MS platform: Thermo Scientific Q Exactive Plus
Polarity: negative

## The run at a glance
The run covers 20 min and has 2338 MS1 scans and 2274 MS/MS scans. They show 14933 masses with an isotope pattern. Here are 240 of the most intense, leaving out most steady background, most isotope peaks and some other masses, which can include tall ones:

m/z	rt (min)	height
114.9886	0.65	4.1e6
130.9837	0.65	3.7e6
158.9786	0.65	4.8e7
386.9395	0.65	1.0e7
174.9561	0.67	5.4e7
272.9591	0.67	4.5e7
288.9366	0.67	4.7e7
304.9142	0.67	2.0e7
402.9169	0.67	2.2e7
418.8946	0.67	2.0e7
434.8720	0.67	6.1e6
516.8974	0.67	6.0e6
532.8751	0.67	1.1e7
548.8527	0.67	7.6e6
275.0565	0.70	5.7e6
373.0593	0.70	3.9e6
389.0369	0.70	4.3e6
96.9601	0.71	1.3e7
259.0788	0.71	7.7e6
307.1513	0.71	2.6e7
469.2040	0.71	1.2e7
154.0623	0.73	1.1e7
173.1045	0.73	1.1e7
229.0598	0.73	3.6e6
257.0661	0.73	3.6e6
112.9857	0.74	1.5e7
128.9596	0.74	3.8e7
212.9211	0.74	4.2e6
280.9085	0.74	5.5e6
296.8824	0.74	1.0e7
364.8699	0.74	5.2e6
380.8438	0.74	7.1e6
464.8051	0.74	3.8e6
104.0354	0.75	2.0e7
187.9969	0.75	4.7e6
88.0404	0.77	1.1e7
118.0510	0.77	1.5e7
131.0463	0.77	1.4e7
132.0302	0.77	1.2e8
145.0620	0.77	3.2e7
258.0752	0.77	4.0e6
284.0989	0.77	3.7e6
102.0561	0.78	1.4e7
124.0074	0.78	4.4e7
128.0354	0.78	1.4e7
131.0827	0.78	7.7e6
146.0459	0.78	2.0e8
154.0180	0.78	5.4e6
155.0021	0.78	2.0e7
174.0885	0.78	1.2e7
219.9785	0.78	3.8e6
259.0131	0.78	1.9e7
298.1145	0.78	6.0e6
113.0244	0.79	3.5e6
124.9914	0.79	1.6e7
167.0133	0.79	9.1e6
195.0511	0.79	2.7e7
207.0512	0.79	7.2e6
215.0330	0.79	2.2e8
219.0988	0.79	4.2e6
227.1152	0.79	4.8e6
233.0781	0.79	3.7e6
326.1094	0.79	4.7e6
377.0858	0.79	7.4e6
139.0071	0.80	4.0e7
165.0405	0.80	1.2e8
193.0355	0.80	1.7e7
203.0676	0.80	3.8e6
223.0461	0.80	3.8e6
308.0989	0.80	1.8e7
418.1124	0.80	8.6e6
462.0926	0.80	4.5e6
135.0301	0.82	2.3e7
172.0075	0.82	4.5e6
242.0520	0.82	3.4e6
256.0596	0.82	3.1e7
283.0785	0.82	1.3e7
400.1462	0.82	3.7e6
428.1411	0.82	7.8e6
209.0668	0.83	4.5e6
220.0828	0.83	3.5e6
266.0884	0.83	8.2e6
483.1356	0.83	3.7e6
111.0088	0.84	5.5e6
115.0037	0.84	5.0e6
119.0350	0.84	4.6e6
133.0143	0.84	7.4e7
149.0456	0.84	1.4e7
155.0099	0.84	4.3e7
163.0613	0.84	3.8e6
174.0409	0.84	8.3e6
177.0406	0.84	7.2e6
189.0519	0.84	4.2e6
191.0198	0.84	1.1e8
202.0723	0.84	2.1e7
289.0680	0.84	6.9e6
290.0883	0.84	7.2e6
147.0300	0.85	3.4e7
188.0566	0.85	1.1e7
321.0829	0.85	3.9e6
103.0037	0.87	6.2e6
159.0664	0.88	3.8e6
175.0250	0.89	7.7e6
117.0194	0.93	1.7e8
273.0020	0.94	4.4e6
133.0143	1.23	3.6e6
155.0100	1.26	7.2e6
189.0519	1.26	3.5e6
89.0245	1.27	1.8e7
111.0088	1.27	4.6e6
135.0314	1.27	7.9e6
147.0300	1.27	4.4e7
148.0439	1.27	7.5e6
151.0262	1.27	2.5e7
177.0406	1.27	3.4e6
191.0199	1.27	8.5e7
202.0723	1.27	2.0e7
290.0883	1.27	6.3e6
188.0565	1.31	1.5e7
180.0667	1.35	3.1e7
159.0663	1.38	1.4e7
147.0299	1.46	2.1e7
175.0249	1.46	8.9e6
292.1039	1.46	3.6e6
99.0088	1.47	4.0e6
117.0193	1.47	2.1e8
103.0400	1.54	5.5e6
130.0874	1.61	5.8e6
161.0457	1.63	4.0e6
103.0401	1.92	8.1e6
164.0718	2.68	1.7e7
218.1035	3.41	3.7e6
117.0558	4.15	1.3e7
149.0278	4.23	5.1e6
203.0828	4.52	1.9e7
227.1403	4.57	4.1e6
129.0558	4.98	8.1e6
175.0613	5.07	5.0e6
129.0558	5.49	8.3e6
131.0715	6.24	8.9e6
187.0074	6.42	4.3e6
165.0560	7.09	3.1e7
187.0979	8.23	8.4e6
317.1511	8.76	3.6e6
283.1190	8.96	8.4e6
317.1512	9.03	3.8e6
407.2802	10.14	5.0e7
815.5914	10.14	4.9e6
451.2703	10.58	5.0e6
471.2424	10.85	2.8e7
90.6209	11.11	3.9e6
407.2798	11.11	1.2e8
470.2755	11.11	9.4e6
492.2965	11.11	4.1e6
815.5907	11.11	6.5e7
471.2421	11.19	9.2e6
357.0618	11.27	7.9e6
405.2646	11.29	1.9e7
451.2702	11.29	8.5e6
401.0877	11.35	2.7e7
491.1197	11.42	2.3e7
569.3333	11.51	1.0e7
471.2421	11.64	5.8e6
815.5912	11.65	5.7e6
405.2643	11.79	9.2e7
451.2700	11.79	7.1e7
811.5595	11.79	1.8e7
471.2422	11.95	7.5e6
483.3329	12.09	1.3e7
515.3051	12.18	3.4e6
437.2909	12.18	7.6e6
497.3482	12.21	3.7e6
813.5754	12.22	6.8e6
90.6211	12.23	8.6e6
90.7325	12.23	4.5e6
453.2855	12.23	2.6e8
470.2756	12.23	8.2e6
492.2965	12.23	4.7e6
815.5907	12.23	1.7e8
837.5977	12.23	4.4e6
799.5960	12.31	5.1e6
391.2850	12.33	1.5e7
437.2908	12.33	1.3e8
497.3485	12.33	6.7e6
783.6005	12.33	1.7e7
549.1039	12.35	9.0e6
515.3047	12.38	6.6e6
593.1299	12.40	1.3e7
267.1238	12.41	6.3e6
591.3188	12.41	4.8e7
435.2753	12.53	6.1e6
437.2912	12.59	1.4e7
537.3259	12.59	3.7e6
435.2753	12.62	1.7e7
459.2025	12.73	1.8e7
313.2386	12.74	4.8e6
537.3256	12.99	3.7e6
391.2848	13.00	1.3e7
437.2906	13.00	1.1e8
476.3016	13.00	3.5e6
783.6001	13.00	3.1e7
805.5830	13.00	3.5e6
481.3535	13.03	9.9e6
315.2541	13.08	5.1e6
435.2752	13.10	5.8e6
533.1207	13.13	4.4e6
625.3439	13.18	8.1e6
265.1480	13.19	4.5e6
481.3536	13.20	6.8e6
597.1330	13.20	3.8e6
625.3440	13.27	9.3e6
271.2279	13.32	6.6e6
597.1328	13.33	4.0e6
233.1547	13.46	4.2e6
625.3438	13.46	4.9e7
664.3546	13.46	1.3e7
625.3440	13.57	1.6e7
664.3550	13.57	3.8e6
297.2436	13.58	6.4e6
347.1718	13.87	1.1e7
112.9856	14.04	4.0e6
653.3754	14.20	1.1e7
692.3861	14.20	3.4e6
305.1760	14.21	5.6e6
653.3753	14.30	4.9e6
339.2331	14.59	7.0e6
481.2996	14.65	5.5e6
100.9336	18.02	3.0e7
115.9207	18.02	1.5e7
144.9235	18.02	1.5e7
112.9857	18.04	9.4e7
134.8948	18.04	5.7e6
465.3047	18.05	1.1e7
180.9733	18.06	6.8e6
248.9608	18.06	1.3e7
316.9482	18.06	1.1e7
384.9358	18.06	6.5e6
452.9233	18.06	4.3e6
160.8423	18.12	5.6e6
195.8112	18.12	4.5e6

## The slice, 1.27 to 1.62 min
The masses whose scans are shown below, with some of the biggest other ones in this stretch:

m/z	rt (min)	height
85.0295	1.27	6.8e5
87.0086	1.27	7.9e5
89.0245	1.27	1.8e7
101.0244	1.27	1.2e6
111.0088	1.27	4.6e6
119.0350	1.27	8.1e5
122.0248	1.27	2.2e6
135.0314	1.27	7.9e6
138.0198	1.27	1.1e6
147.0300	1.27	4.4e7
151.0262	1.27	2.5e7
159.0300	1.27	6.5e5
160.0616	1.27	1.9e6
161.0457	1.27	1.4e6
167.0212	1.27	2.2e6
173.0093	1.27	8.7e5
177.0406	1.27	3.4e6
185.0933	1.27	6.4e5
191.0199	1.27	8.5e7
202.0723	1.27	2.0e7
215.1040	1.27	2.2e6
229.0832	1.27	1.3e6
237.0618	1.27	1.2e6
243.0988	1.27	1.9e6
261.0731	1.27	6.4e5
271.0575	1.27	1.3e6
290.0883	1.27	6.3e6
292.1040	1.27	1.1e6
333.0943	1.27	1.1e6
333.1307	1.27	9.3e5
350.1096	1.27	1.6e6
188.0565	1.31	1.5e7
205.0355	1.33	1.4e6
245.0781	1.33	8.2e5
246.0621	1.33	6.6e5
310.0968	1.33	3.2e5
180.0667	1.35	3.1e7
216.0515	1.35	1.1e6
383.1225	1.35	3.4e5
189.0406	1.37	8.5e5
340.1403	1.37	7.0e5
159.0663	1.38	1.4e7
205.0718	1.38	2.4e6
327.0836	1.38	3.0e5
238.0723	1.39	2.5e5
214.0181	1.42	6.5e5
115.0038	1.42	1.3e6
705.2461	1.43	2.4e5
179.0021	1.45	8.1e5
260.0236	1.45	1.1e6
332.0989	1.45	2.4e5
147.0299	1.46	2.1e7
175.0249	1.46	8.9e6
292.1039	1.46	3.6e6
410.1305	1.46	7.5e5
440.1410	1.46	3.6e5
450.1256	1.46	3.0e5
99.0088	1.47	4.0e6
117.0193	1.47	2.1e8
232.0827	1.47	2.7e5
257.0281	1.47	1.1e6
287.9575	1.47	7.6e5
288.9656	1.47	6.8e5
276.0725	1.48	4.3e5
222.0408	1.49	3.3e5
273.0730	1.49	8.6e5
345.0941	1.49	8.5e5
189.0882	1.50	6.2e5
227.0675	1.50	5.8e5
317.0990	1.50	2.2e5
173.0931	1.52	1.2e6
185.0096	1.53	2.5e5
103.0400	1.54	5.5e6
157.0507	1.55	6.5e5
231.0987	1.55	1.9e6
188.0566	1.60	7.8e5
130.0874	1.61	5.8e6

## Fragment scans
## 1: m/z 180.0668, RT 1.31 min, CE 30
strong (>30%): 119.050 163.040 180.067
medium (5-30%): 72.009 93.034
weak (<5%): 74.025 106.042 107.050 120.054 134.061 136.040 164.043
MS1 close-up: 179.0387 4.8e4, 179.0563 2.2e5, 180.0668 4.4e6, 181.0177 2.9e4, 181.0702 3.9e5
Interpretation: [M-H]- of Tyrosine (C9H11NO3); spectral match. NC(Cc1ccc(O)cc1)C(=O)O.
Peak formulas, by exact mass: m/z 72.009 C2H2NO2- | m/z 74.025 C2H4NO2- glycinate | m/z 93.034 C6H5O- (*c1ccc(O)cc1) | m/z 107.050 C7H7O- (*Cc1ccc(O)cc1) | m/z 119.050 C8H7O- | m/z 134.061 C8H8NO- | m/z 163.040 C9H7O3- | m/z 180.067 C9H10NO3- precursor

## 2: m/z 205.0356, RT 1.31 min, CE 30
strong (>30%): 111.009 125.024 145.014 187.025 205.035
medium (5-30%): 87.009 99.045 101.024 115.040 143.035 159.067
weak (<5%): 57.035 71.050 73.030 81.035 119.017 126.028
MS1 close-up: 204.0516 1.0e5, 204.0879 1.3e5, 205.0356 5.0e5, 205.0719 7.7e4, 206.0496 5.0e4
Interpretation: The ion is C7H9O7-. Class: Carboxylic acids and derivatives.
Peak formulas, by exact mass: m/z 87.009 C3H3O3- | m/z 99.045 C5H7O2- | m/z 101.024 C4H5O3- | m/z 111.009 C5H3O3- | m/z 115.040 C5H7O3- | m/z 125.024 C6H5O3- | m/z 143.035 C6H7O4- | m/z 145.014 C5H5O5- | m/z 187.025 C7H7O6- | m/z 205.035 C7H9O7- precursor

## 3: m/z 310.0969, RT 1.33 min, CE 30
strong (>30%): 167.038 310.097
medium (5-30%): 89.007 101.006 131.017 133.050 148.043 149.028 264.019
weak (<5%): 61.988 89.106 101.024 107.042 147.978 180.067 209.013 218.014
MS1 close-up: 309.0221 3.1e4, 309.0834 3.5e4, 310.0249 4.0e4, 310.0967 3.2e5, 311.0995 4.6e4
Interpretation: Precursor loses C6H10O5 to 148.043. Tentative formulas, best first: C11H20NO7S-, score 0.76. Under C11H20NO7S-: fragments: 209.013 C6H9O6S-, 180.067 C9H10NO3-, 167.038 C5H11O4S-, 149.028 C5H9O3S-, 148.043 C5H10NO2S-, 133.050 C5H9O4-, 131.017 C5H7O2S-, 101.024 C4H5O3-, 101.006 C4H5OS-, 89.007 C3H5OS-. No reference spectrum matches.

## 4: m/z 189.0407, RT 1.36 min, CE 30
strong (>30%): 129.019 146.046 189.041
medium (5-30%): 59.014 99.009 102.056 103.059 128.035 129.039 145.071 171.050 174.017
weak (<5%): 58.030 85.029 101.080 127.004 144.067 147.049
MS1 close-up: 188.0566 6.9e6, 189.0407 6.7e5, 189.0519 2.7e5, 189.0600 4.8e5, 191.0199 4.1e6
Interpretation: The ion is C7H9O6-.
Peak formulas, by exact mass: m/z 59.014 C2H3O2- | m/z 99.009 C4H3O3- | m/z 129.019 C5H5O4- | m/z 174.017 C6H6O6-• | m/z 189.041 C7H9O6- precursor

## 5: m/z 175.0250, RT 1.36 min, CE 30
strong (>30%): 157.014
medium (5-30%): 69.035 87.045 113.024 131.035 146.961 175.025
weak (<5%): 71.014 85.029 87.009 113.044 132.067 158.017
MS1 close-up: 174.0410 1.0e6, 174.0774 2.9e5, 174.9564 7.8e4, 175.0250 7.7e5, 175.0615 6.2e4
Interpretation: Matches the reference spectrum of Tricarballylic acid. Formula C6H8O6, ion [M-H]-, structure O=C(O)CC(CC(=O)O)C(=O)O. Class: Organic acids and derivatives / Carboxylic acids and derivatives.
Peak formulas, by exact mass: m/z 69.035 C4H5O- | m/z 71.014 C3H3O2- | m/z 85.029 C4H5O2- | m/z 87.045 C4H7O2- | m/z 113.024 C5H5O3- | m/z 131.035 C5H7O4- | m/z 157.014 C6H5O5- | m/z 175.025 C6H7O6- precursor

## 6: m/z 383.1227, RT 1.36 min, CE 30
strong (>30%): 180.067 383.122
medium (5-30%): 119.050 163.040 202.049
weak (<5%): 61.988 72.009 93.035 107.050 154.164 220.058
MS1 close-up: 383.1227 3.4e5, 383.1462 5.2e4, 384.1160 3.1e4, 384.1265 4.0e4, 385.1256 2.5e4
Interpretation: Comes out with scan 1, and the two masses fit one molecule, C9H11NO3, as [M-H]- there and [2M+Na-2H]- here. That would make the ion C18H20N2NaO6-.
Peak formulas, by exact mass: m/z 93.035 C6H5O- | m/z 119.050 C8H7O- | m/z 163.040 C9H7O3- | m/z 180.067 C9H10NO3- | m/z 202.049 C9H9NNaO3- | m/z 383.122 C18H20N2NaO6- precursor

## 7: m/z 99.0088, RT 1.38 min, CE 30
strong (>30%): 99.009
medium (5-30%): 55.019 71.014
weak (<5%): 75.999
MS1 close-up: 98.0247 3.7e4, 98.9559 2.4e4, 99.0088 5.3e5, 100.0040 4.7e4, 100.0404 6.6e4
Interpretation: The ion is C4H3O3-. Possibly formed in the source.
Peak formulas, by exact mass: m/z 55.019 C3H3O- | m/z 71.014 C3H3O2- | m/z 99.009 C4H3O3- precursor

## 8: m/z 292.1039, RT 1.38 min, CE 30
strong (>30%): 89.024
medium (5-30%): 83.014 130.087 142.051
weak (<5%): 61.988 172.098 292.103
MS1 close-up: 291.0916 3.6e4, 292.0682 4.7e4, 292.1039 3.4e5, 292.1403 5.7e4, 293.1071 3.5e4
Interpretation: Ion C11H18NO8-, likely [M-H]- of C11H19NO8; structure open.
Peak formulas, by exact mass: m/z 83.014 C4H3O2- | m/z 89.024 C3H5O3- | m/z 130.087 C6H12NO2- | m/z 142.051 C6H8NO3- | m/z 292.103 C11H18NO8- precursor
Ranked candidates for C11H19NO8 [M-H]-: N-Acetylmuramic acid, CC(=O)NC(C=O)C(OC(C)C(=O)O)C(O)C(O)CO 75% | CC(=O)OC1OC(CO)C(O)C(OC(C)C(=O)O)C1N 3% | something else 22%

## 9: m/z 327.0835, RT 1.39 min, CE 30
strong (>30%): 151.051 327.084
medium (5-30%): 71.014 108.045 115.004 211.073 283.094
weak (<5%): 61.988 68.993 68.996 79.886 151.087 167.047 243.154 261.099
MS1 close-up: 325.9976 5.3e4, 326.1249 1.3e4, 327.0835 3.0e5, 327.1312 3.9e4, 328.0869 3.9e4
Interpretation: Best ion formula, uncertain: C13H15N2O8-.
Peak formulas, by exact mass: m/z 71.014 C3H3O2- | m/z 108.045 C6H6NO- | m/z 115.004 C4H3O4- | m/z 151.051 C7H7N2O2- | m/z 211.073 C9H11N2O4- | m/z 283.094 C12H15N2O6- | m/z 327.084 C13H15N2O8- precursor

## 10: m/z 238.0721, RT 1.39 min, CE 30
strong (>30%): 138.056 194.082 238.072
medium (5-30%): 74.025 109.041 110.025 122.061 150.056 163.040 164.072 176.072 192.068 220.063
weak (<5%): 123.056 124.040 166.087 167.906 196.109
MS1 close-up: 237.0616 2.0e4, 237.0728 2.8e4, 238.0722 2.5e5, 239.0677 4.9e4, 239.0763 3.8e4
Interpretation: The ion is C11H12NO5-.
Peak formulas, by exact mass: m/z 74.025 C2H4NO2- | m/z 110.025 C5H4NO2- | m/z 122.061 C7H8NO- | m/z 124.040 C6H6NO2- | m/z 138.056 C7H8NO2- | m/z 150.056 C8H8NO2- | m/z 163.040 C9H7O3- | m/z 164.072 C9H10NO2- | m/z 166.087 C9H12NO2- | m/z 176.072 C10H10NO2- | m/z 194.082 C10H12NO3- | m/z 238.072 C11H12NO5- precursor

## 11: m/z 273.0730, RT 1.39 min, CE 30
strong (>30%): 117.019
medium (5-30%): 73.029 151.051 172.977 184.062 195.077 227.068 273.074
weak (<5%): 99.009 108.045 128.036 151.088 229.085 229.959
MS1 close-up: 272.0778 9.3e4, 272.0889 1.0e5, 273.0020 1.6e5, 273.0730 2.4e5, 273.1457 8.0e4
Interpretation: The ion is C10H13N2O7-.
Peak formulas, by exact mass: m/z 73.029 C3H5O2- | m/z 99.009 C4H3O3- | m/z 117.019 C4H5O4- | m/z 128.036 C5H6NO3- | m/z 151.051 C7H7N2O2- | m/z 184.062 C8H10NO4- | m/z 195.077 C9H11N2O3- | m/z 227.068 C9H11N2O5- | m/z 273.074 C10H13N2O7- precursor

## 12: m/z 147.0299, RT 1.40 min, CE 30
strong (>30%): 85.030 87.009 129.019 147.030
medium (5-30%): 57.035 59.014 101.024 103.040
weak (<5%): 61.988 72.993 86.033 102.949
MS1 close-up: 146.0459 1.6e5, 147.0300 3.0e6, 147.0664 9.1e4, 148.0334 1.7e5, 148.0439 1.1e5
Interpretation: Neutral formula C5H8O5 ([M-H]-); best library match Citramalic acid, SMILES CC(O)(CC(=O)O)C(=O)O. (Fatty Acyls).
Peak formulas, by exact mass: m/z 57.035 C3H5O- | m/z 59.014 C2H3O2- acetate or sugar cross-ring ion | m/z 85.030 C4H5O2- | m/z 87.009 C3H3O3- | m/z 101.024 C4H5O3- | m/z 103.040 C4H7O3- | m/z 129.019 C5H5O4- | m/z 147.030 C5H7O5- precursor

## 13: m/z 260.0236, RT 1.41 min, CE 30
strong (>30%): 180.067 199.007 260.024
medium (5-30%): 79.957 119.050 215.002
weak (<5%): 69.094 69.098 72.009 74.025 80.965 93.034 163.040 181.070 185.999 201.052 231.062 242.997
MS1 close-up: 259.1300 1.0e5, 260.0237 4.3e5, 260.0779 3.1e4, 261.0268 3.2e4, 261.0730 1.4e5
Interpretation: The ion is C9H10NO6S-.
Peak formulas, by exact mass: m/z 72.009 C2H2NO2- | m/z 74.025 C2H4NO2- | m/z 80.965 HO3S- | m/z 93.034 C6H5O- | m/z 119.050 C8H7O- | m/z 163.040 C9H7O3- | m/z 180.067 C9H10NO3- | m/z 199.007 C8H7O4S- | m/z 215.002 C8H7O5S- | m/z 242.997 C9H7O6S- | m/z 260.024 C9H10NO6S- precursor

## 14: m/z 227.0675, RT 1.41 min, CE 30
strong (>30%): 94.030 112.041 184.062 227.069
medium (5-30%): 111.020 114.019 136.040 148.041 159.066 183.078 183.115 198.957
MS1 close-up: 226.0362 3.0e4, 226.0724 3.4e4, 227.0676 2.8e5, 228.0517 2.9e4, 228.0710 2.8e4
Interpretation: The ion is C9H11N2O5-. Class: Pyrimidine nucleosides.
Peak formulas, by exact mass: m/z 94.030 C5H4NO- | m/z 111.020 C4H3N2O2- | m/z 112.041 C5H6NO2- | m/z 114.019 C4H4NO3- | m/z 136.040 C7H6NO2- | m/z 148.041 C8H6NO2- | m/z 159.066 C7H11O4- | m/z 184.062 C8H10NO4- | m/z 227.069 C9H11N2O5- precursor

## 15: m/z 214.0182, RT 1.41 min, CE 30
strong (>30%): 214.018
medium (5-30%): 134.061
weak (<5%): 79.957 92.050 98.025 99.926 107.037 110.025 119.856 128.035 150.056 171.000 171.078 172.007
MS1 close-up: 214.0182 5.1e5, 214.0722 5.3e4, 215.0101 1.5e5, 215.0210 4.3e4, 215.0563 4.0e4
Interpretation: Ion C8H8NO4S-, likely [M-H]- of C8H9NO4S; structure open.
Peak formulas, by exact mass: m/z 92.050 C6H6N- | m/z 98.025 C4H4NO2- | m/z 110.025 C5H4NO2- | m/z 128.035 C5H6NO3- | m/z 134.061 C8H8NO- | m/z 150.056 C8H8NO2- | m/z 171.000 C6H5NO3S-• | m/z 172.007 C6H6NO3S- | m/z 214.018 C8H8NO4S- precursor
Ranked candidates for C8H9NO4S [M-H]-: 4-acetamidobenzenesulfonic acid, CC(=O)Nc1ccc(S(=O)(=O)O)cc1 46% | 5-acetyl-2-aminobenzenesulfonic acid, CC(=O)c1ccc(N)c(S(=O)(=O)O)c1 10% | (4-acetylphenyl)sulfamic acid, CC(=O)c1ccc(NS(=O)(=O)O)cc1 7% | 3-acetyl-4-aminobenzenesulfonic acid, CC(=O)c1cc(S(=O)(=O)O)ccc1N 4% | 4-acetyl-2-aminobenzenesulfonic acid, CC(=O)c1ccc(S(=O)(=O)O)c(N)c1 4% | something else 29%

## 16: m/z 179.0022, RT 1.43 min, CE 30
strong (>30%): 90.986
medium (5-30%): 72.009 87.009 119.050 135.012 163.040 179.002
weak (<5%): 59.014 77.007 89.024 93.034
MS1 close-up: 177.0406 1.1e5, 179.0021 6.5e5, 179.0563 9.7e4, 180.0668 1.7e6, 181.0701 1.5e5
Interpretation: Ion C5H7O5S-, likely [M-H]- of C5H8O5S; structure open.
Peak formulas, by exact mass: m/z 87.009 C3H3O3- | m/z 90.986 C2H3O2S- | m/z 135.012 C4H7O3S- | m/z 179.002 C5H7O5S- precursor
Ranked candidates for C5H8O5S [M-H]-: 3-(carboxymethylsulfanyl)-2-hydroxypropanoic acid, O=C(O)CSCC(O)C(=O)O 44% | O=C(O)CSC(CO)C(=O)O (in silico) 4% | S-(2-hydroxyacetyl) 2,3-dihydroxypropanethioate, O=C(CO)SC(=O)C(O)CO 3% | something else 49%

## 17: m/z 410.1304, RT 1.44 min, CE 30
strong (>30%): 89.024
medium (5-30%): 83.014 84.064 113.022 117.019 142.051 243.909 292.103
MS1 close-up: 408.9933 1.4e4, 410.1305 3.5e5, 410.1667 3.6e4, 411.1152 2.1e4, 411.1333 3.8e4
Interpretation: Best ion formula, uncertain: C15H24NO12-.
Peak formulas, by exact mass: m/z 83.014 C4H3O2- | m/z 89.024 C3H5O3- | m/z 117.019 C4H5O4- | m/z 142.051 C6H8NO3- | m/z 292.103 C11H18NO8-

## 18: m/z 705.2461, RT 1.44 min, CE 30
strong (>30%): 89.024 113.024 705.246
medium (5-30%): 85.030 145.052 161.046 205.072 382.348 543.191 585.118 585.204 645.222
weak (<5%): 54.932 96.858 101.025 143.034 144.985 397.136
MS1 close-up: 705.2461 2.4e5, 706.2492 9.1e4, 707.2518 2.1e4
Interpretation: Ion C27H45O21-, likely [M-H]- of C27H46O21; structure open. Class: Organooxygen compounds.
Peak formulas, by exact mass: m/z 85.030 C4H5O2- | m/z 89.024 C3H5O3- | m/z 101.025 C4H5O3- | m/z 113.024 C5H5O3- | m/z 143.034 C6H7O4- | m/z 161.046 C6H9O5- | m/z 205.072 C8H13O6- | m/z 397.136 C15H25O12- | m/z 585.204 C23H37O17- | m/z 705.246 C27H45O21- precursor

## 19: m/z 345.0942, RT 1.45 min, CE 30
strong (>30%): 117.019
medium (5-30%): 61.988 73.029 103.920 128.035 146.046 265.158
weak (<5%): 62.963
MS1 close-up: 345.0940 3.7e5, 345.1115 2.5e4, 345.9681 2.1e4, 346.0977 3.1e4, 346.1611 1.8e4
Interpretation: Best ion formula, uncertain: C13H17N2O9-. Another ion of the same compound would help confirm this.
Peak formulas, by exact mass: m/z 73.029 C3H5O2- | m/z 117.019 C4H5O4- | m/z 128.035 C5H6NO3- | m/z 146.046 C5H8NO4-

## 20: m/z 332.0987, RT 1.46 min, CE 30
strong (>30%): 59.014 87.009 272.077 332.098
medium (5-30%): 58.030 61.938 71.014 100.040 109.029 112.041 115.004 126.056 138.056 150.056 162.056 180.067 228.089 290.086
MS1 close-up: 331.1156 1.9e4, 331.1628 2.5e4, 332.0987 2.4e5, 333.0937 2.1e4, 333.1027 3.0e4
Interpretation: The ion is C13H18NO9-. Class: Carboxylic acids and derivatives.
Peak formulas, by exact mass: m/z 58.030 C2H4NO- | m/z 59.014 C2H3O2- | m/z 71.014 C3H3O2- | m/z 87.009 C3H3O3- | m/z 100.040 C4H6NO2- | m/z 109.029 C6H5O2- | m/z 112.041 C5H6NO2- | m/z 115.004 C4H3O4- | m/z 126.056 C6H8NO2- | m/z 138.056 C7H8NO2- | m/z 150.056 C8H8NO2- | m/z 162.056 C9H8NO2- | m/z 180.067 C9H10NO3- | m/z 228.089 C10H14NO5- | m/z 272.077 C11H14NO7- | m/z 332.098 C13H18NO9- precursor

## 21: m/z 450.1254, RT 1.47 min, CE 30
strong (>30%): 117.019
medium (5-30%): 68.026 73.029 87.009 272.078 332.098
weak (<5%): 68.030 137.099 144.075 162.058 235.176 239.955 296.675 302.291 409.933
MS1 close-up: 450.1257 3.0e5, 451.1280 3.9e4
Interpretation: No confident formula. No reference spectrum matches.

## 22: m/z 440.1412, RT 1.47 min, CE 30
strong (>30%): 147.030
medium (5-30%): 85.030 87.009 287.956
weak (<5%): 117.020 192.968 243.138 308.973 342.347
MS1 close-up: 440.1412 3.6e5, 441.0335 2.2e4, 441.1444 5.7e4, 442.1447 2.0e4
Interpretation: Best ion formula, uncertain: C16H26NO13-.
Peak formulas, by exact mass: m/z 85.030 C4H5O2- | m/z 87.009 C3H3O3- | m/z 117.020 C4H5O4- | m/z 147.030 C5H7O5-

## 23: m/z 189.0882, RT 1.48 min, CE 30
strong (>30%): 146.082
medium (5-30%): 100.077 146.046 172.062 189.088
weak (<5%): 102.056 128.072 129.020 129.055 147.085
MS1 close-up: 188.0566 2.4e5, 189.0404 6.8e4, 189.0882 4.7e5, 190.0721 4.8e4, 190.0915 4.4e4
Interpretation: Ion C7H13N2O4-, likely [M-H]- of C7H14N2O4; structure open.
Peak formulas, by exact mass: m/z 100.077 C5H10NO- | m/z 146.046 C5H8NO4- | m/z 146.082 C6H12NO3- | m/z 172.062 C7H10NO4- | m/z 189.088 C7H13N2O4- precursor

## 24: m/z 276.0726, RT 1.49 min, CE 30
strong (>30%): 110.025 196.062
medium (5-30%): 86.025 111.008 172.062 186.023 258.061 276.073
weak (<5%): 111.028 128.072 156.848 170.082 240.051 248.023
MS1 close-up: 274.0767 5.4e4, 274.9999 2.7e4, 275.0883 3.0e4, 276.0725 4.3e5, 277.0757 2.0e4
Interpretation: Best ion formula, uncertain: C10H14NO8-.
Peak formulas, by exact mass: m/z 86.025 C3H4NO2- | m/z 110.025 C5H4NO2- | m/z 111.008 C5H3O3- | m/z 172.062 C7H10NO4- | m/z 196.062 C9H10NO4- | m/z 240.051 C10H10NO6- | m/z 258.061 C10H12NO7- | m/z 276.073 C10H14NO8- precursor

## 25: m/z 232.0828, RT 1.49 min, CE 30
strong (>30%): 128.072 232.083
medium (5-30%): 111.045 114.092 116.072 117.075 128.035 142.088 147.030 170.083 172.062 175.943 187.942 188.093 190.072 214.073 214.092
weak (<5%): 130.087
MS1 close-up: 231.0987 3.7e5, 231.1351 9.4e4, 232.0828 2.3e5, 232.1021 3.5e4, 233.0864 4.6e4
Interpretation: The ion is C9H14NO6-.
Peak formulas, by exact mass: m/z 111.045 C6H7O2- | m/z 114.092 C6H12NO- | m/z 116.072 C5H10NO2- | m/z 128.035 C5H6NO3- | m/z 128.072 C6H10NO2- | m/z 130.087 C6H12NO2- | m/z 147.030 C5H7O5- | m/z 170.083 C8H12NO3- | m/z 172.062 C7H10NO4- | m/z 188.093 C8H14NO4- | m/z 190.072 C7H12NO5- | m/z 214.073 C9H12NO5- | m/z 232.083 C9H14NO6- precursor

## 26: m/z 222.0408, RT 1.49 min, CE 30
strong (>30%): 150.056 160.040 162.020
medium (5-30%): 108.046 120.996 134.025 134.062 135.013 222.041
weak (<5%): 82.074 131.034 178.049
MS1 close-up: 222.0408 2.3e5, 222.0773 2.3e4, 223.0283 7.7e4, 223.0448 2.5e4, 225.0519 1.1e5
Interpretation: The ion is C10H8NO5-.
Peak formulas, by exact mass: m/z 108.046 C6H6NO- | m/z 134.025 C7H4NO2- | m/z 134.062 C8H8NO- | m/z 150.056 C8H8NO2- | m/z 160.040 C9H6NO2- | m/z 222.041 C10H8NO5- precursor

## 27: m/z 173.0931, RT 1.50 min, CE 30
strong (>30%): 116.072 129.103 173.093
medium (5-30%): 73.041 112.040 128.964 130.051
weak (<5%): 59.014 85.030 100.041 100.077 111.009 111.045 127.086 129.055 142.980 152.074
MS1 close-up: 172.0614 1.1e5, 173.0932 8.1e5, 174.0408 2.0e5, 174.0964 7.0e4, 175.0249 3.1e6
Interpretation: [M-H]- of Gly-Val (C7H14N2O3); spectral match. C(N)C(=O)NC(C(=O)O)C(C)C. (Organic acids and derivatives / Carboxylic acids and derivatives).
Peak formulas, by exact mass: m/z 73.041 C2H5N2O- | m/z 100.077 C5H10NO- | m/z 116.072 C5H10NO2- (*NC(C(=O)O)C(C)C) | m/z 129.103 C6H13N2O- | m/z 173.093 C7H13N2O3- precursor

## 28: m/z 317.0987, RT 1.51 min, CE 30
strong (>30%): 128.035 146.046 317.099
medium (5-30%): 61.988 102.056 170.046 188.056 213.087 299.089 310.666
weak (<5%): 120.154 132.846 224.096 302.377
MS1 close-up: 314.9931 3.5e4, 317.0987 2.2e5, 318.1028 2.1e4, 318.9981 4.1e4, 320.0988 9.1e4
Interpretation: Ion C12H17N2O8-, likely [M-H]- of C12H18N2O8; structure open. Class: Carboxylic acids and derivatives.
Peak formulas, by exact mass: m/z 102.056 C4H8NO2- | m/z 128.035 C5H6NO3- | m/z 146.046 C5H8NO4- | m/z 170.046 C7H8NO4- | m/z 188.056 C7H10NO5- | m/z 213.087 C9H13N2O4- | m/z 299.089 C12H15N2O7- | m/z 317.099 C12H17N2O8- precursor
Ranked candidates for C12H18N2O8 [M-H]-: CC(=O)NC(CCC(=O)NC(CCC(=O)O)C(=O)O)C(=O)O (in silico) 14% | CC(=O)NC(CCC(=O)O)C(=O)NC(CCC(=O)O)C(=O)O 9% | something else 77%

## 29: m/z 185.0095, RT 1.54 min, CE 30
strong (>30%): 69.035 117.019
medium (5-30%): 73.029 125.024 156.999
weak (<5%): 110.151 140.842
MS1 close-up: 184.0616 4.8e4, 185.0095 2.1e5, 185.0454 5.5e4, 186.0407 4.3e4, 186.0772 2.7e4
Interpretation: Ion C7H5O6-, likely [M-H]- of C7H6O6; structure open.
Peak formulas, by exact mass: m/z 69.035 C4H5O-
Ranked candidates for C7H6O6 [M-H]-: 3-Fumarylpyruvic acid, O=C(O)C=CC(=O)CC(=O)C(=O)O 22% | 2-hydroxy-3-(3-oxoprop-1-enyl)but-2-enedioic acid, O=CC=CC(C(=O)O)=C(O)C(=O)O 5% | 3-Carboxy-cis,cis-muconic acid, O=C(O)C=CC(=CC(=O)O)C(=O)O 4% | 1,5-dioxonane-2,4,6,9-tetrone, O=C1CCC(=O)OC(=O)CC(=O)O1 4% | something else 65%

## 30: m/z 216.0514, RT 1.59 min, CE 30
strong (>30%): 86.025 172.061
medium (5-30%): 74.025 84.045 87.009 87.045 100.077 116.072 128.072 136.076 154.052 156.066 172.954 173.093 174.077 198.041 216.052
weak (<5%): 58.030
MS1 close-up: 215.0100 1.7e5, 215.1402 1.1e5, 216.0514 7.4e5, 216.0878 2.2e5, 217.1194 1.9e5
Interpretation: Ion C8H10NO6-, likely [M-H]- of C8H11NO6; structure open.
Peak formulas, by exact mass: m/z 58.030 C2H4NO- | m/z 74.025 C2H4NO2- | m/z 84.045 C4H6NO- | m/z 86.025 C3H4NO2- | m/z 87.009 C3H3O3- | m/z 87.045 C4H7O2- | m/z 100.077 C5H10NO- | m/z 116.072 C5H10NO2- | m/z 128.072 C6H10NO2- | m/z 154.052 C7H8NO3- | m/z 172.061 C7H10NO4- | m/z 198.041 C8H8NO5- | m/z 216.052 C8H10NO6- precursor
Ranked candidates for C8H11NO6 [M-H]-: 2-(2-oxopropanoylamino)pentanedioic acid, CC(=O)C(=O)NC(CCC(=O)O)C(=O)O 34% | O=C(O)CCCNC(=O)C(=O)CC(=O)O (in silico) 13% | something else 53%

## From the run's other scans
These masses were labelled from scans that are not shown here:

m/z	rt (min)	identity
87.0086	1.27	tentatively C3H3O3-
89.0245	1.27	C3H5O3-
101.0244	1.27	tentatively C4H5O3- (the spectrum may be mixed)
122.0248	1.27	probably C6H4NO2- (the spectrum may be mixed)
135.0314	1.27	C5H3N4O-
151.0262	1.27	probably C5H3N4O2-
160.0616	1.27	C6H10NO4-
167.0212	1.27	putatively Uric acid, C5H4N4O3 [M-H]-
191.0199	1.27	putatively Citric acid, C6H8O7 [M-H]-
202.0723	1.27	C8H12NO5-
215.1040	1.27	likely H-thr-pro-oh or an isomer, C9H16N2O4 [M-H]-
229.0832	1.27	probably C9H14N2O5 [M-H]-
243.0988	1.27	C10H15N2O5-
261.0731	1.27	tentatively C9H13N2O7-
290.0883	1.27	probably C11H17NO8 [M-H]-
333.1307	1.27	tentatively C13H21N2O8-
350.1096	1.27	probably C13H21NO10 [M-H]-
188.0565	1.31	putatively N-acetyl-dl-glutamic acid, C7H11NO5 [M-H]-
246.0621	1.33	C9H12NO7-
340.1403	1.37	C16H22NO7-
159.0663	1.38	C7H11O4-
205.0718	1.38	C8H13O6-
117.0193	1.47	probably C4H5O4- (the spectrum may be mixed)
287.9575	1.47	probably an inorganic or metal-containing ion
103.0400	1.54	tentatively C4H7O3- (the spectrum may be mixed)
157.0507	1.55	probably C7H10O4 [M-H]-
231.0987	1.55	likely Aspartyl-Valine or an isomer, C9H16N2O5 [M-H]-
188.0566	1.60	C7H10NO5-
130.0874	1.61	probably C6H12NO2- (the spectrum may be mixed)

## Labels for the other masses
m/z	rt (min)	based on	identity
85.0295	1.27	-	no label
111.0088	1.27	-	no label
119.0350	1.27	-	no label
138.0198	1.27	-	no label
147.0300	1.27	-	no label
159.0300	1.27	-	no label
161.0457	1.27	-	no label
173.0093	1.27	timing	probably [M-H-H2O]- of the molecule that gives 191.0199 (putatively Citric acid)
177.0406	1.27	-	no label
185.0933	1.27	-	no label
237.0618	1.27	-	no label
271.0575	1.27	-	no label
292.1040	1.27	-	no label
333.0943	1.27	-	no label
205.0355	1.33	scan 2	C7H9O7-
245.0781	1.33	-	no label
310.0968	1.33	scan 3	no label
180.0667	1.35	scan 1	putatively Tyrosine, C9H11NO3 [M-H]-
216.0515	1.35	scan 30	probably C8H11NO6 [M-H]-
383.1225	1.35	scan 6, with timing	probably [2M+Na-2H]- of the molecule that gives 180.0667 (putatively Tyrosine)
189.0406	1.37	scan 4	C7H9O6-
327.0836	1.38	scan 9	tentatively C13H15N2O8-
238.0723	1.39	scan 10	C11H12NO5-
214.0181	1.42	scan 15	probably C8H9NO4S [M-H]-
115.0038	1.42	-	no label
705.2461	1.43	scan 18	probably C27H46O21 [M-H]-
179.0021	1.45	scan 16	probably C5H8O5S [M-H]-
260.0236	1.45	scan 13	C9H10NO6S-
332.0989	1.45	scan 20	C13H18NO9-
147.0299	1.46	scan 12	putatively Citramalic acid, C5H8O5 [M-H]-
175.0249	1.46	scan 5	putatively Tricarballylic acid, C6H8O6 [M-H]-
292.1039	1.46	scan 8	probably C11H19NO8 [M-H]-
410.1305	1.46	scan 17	tentatively C15H24NO12-
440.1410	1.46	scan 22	tentatively C16H26NO13-
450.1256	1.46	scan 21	no label
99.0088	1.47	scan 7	C4H3O3-
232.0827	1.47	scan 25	C9H14NO6-
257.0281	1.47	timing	probably [M-H+CH3COONa]- of the molecule that gives 175.0249 (putatively Tricarballylic acid)
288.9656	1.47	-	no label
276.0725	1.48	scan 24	tentatively C10H14NO8-
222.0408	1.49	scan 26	C10H8NO5-
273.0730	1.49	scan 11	C10H13N2O7-
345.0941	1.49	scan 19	tentatively C13H17N2O9-
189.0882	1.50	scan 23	probably C7H14N2O4 [M-H]-
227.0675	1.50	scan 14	C9H11N2O5-
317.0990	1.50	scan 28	probably C12H18N2O8 [M-H]-
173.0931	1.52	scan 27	putatively Gly-Val, C7H14N2O3 [M-H]-
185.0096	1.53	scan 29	probably C7H6O6 [M-H]-

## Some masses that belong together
- At 1.27 min, 2 masses probably come from one molecule, putatively Citric acid (C6H8O7): 191.0199 [M-H]- and 173.0093 [M-H-H2O]-.
- At 1.35 min, 2 masses probably come from one molecule, putatively Tyrosine (C9H11NO3): 180.0667 [M-H]- and 383.1225 [2M+Na-2H]-.
- At 1.46 min, 2 masses probably come from one molecule, putatively Tricarballylic acid (C6H8O6): 175.0249 [M-H]- and 257.0281 [M-H+CH3COONa]-.